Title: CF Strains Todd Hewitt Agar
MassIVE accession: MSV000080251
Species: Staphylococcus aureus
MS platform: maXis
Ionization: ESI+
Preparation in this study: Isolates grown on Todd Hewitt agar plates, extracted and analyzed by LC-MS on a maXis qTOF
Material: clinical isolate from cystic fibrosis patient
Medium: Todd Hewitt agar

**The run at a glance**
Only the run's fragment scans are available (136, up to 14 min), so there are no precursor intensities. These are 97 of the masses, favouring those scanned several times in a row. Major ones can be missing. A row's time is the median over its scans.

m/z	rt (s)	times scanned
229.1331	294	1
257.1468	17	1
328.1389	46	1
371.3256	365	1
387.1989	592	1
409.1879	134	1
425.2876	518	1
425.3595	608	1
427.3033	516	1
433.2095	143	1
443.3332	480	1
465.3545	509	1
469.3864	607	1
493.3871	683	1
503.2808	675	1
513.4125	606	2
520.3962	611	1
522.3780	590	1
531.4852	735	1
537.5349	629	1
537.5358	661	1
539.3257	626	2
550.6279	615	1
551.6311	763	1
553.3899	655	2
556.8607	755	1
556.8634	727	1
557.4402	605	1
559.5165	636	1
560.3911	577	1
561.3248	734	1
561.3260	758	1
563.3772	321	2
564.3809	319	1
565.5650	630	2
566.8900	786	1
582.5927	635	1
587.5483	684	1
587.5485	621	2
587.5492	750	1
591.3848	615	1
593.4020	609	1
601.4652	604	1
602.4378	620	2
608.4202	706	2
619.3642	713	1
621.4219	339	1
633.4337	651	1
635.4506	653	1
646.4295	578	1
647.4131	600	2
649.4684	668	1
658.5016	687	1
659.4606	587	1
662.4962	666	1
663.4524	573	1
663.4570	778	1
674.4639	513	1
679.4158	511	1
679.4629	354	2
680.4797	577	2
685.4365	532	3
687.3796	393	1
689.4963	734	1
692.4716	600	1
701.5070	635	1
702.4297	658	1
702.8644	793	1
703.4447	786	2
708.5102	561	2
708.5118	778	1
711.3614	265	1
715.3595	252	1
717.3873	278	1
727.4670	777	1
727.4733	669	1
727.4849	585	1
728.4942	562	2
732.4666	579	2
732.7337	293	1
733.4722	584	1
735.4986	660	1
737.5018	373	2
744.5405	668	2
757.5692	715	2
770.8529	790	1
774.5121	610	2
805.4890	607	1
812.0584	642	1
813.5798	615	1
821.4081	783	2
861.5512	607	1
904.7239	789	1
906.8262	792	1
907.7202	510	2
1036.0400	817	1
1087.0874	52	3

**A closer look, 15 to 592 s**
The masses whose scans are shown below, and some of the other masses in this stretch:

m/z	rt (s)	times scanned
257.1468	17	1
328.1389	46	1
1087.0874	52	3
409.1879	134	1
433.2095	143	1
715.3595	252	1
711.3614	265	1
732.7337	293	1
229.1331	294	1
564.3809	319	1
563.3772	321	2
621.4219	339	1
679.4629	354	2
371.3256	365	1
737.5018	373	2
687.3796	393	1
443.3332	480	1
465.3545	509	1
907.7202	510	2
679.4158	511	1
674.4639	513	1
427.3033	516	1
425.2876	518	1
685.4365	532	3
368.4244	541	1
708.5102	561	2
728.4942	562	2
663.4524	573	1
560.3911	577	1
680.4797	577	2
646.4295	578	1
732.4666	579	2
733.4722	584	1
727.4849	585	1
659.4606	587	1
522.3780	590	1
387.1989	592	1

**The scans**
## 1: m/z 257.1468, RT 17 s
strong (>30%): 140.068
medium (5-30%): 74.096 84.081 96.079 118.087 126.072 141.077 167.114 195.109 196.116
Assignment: Small ions: 118.087 C5H12NO2+, 84.081 C5H10N+, 74.096 C4H12N+.

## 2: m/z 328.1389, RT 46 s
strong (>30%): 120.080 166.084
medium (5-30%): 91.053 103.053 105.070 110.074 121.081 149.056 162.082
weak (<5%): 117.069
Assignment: Ion C15H22NO7+, likely [M+H]+ of C15H21NO7; structure open. Class: Carboxylic acids and derivatives.
Peak assignments: 91.053 = C7H7+ | 103.053 = C8H7+ | 105.070 = C8H9+ | 117.069 = C9H9+ | 120.080 = C8H10N+

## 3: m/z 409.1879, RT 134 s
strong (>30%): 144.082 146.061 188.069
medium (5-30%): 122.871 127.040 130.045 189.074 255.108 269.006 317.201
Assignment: Ion formula probably C22H25N4O4+.

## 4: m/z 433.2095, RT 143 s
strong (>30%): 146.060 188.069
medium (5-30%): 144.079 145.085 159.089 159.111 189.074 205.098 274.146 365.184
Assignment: Ion C21H29N4O6+, likely [M+H]+ of C21H28N4O6; structure open. A better scan would help confirm this.
Peak assignments: 144.079 = C10H10N+ | 145.085 = C7H13O3+ | 146.060 = C9H8NO+ | 159.111 = C7H15N2O2+ | 205.098 = C11H13N2O2+ | 365.184 = C17H25N4O5+ (C4H4O lost)
Structure candidates for C21H28N4O6 [M+H]+, most likely first: CC(C)C(NC(=O)C(N)CCC(=O)NC(Cc1c[nH]c2ccccc12)C(=O)O)C(=O)O (in silico) (0.04) | CC(C)C(NC(=O)C(N)CCC(=O)O)C(=O)NC(Cc1c[nH]c2ccccc12)C(=O)O (0.03) | CC(C)(C)OC(=O)NC(CCC(=O)NC(Cc1c[nH]c2ccccc12)C(=O)O)C(N)=O (0.03) | none of these (0.90)

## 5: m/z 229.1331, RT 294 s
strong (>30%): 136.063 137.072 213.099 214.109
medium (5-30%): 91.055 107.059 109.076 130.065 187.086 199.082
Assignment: Ion formula probably C14H17N2O+.

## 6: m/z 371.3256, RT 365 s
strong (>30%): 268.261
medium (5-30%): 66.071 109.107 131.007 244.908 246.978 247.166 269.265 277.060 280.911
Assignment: The ion is C21H43N2O3+. A better scan would help confirm this. Some main peaks are unassigned, so the spectrum may be mixed.

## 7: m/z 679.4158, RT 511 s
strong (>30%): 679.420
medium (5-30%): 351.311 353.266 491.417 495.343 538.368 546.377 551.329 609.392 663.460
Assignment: Ion formula probably C39H60NaO8+. Another ion of the same compound would help confirm this.

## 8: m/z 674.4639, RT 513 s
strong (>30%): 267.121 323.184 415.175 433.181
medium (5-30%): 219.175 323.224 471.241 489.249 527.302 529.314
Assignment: Likely CC(C)(C)c1cc(CCC(=O)OCC(CO)(CO)COC(=O)CCc2cc(C(C)(C)C)c(O)c(C(C)(C)C)c2)cc(C(C)(C)C)c1O (C39H60O8, [M+NH4]+).
Peak assignments: 219.175 = C15H23O+ | 267.121 = C14H19O5+ | 323.184 = C18H27O5+ | 433.181 = C23H29O8+ | 489.249 = C27H37O8+ | 529.314 = C31H45O7+
Structure candidates for C39H60O8 [M+NH4]+, most likely first: CC(C)(C)c1cc(CCC(=O)OCC(CO)(CO)COC(=O)CCc2cc(C(C)(C)C)c(O)c(C(C)(C)C)c2)cc(C(C)(C)C)c1O (0.75) | none of these (0.25)

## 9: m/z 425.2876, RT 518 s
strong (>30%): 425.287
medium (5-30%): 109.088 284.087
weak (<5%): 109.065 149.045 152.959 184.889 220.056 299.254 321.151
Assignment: Ion formula probably C22H42NaO6+. A better scan would help confirm this.

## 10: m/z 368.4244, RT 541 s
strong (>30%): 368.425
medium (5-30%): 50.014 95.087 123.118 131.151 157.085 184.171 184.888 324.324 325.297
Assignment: Ion formula probably C25H54N+. A better scan would help confirm this.

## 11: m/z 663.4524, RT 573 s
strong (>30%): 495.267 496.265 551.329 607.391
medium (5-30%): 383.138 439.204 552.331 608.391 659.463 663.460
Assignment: Likely Tris(2,4-di-tert-butylphenyl)phosphate, CC(C)(C)c1ccc(OP(=O)(Oc2ccc(C(C)(C)C)cc2C(C)(C)C)Oc2ccc(C(C)(C)C)cc2C(C)(C)C)c(C(C)(C)C)c1 (C42H63O4P, [M+H]+). Class: Organic phosphoric acids and derivatives.
Peak assignments: 383.138 = C22H24O4P+ | 439.204 = C26H32O4P+ | 495.267 = C30H40O4P+ | 551.329 = C34H48O4P+ | 607.391 = C38H56O4P+ (C4H8 lost)
Structure candidates for C42H63O4P [M+H]+, most likely first: Tris(2,4-di-tert-butylphenyl)phosphate, CC(C)(C)c1ccc(OP(=O)(Oc2ccc(C(C)(C)C)cc2C(C)(C)C)Oc2ccc(C(C)(C)C)cc2C(C)(C)C)c(C(C)(C)C)c1 (0.83) | tris(2,6-ditert-butylphenyl) phosphate, CC(C)(C)c1cccc(C(C)(C)C)c1OP(=O)(Oc1c(C(C)(C)C)cccc1C(C)(C)C)Oc1c(C(C)(C)C)cccc1C(C)(C)C (0.04) | CC(C)(C)c1cc(OP(=O)(Oc2ccc(C(C)(C)C)cc2C(C)(C)C)Oc2ccc(C(C)(C)C)cc2C(C)(C)C)cc(C(C)(C)C)c1 (0.04) | none of these (0.09)

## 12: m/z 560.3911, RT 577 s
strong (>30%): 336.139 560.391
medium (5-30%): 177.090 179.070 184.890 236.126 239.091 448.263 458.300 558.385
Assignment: Ion formula probably C31H55NNaO6+. A better scan would help confirm this.

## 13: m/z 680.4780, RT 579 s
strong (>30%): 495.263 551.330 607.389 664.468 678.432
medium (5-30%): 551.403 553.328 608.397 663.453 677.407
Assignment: Comes out with scan 11, and the two masses fit one molecule, C42H63O4P, as [M+H]+ there and [M+NH4]+ here. So this ion is probably C42H67NO4P+.
Peak assignments: 495.263 = C30H40O4P+ | 551.330 = C34H48O4P+ | 607.389 = C38H56O4P+ (C4H11N lost) | 663.453 = C42H64O4P+ (NH3 lost)

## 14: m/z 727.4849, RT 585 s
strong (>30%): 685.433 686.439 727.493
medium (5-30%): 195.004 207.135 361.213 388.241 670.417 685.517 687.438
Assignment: Neutral losses: C3H6 to 685.433.

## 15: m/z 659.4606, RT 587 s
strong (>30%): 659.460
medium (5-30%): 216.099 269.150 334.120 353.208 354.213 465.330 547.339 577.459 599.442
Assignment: Ion C36H64N2NaO7+, likely [M+Na]+ of C36H64N2O7; structure open. A better scan would help confirm this.
Peak assignments: 216.099 = C11H15NNaO2+ | 577.459 = C34H61N2O5+ (C2H3NaO2 lost) | 659.460 = C36H64N2NaO7+ (precursor)

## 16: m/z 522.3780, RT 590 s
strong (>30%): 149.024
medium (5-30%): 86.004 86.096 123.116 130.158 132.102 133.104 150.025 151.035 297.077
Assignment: Ion formula probably C30H52NO6+.
Peak assignments: 86.096 = C5H12N+ | 123.116 = C9H15+ | 130.158 = C8H20N+ | 132.102 = C6H14NO2+ | 149.024 = C8H5O3+

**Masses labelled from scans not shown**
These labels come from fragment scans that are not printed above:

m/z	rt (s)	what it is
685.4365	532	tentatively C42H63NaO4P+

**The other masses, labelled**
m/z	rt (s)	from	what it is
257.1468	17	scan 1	unassigned
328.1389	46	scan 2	probably C15H21NO7 [M+H]+
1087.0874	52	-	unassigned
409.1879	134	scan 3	tentatively C22H25N4O4+
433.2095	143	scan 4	probably C21H28N4O6 [M+H]+
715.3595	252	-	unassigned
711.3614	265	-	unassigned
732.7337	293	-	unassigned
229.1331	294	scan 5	tentatively C14H17N2O+
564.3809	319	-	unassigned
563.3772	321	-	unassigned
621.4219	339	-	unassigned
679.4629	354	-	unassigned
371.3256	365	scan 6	probably C21H43N2O3+ (the spectrum may be mixed)
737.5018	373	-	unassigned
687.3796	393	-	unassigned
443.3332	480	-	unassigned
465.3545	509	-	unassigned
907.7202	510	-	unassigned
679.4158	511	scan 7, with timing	probably [M+Na]+ of the molecule that gives 674.4639 (C39H60O8), usually a lab contaminant
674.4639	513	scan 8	likely CC(C)(C)c1cc(CCC(=O)OCC(CO)(CO)COC(=O)CCc2cc(C(C)(C)C)c(O)c(C(C)(C)C)c2)cc(C(C)(C)C)c1O, C39H60O8 [M+NH4]+, usually a lab contaminant
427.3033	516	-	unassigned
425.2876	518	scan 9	tentatively C22H42NaO6+
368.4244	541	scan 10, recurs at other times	tentatively C25H54N+ (perhaps background, or a peak's tail)
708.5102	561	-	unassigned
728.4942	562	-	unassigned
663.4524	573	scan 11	likely Tris(2,4-di-tert-butylphenyl)phosphate, C42H63O4P [M+H]+, usually a lab contaminant
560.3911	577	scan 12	tentatively C31H55NNaO6+
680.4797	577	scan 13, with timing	probably [M+NH4]+ of the molecule that gives 663.4524 (likely Tris(2,4-di-tert-butylphenyl)phosphate), usually a lab contaminant
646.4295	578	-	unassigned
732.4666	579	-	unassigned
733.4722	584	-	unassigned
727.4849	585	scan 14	unassigned
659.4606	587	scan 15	probably C36H64N2O7 [M+Na]+
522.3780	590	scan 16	tentatively C30H52NO6+
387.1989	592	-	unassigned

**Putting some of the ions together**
- At 513 s, 2 masses probably come from one molecule, likely CC(C)(C)c1cc(CCC(=O)OCC(CO)(CO)COC(=O)CCc2cc(C(C)(C)C)c(O)c(C(C)(C)C)c2)cc(C(C)(C)C)c1O (C39H60O8), usually a lab contaminant: 674.4639 [M+NH4]+ and 679.4158 [M+Na]+.
- At 573 s, 2 masses probably come from one molecule, likely Tris(2,4-di-tert-butylphenyl)phosphate (C42H63O4P), usually a lab contaminant: 663.4524 [M+H]+ and 680.4797 [M+NH4]+.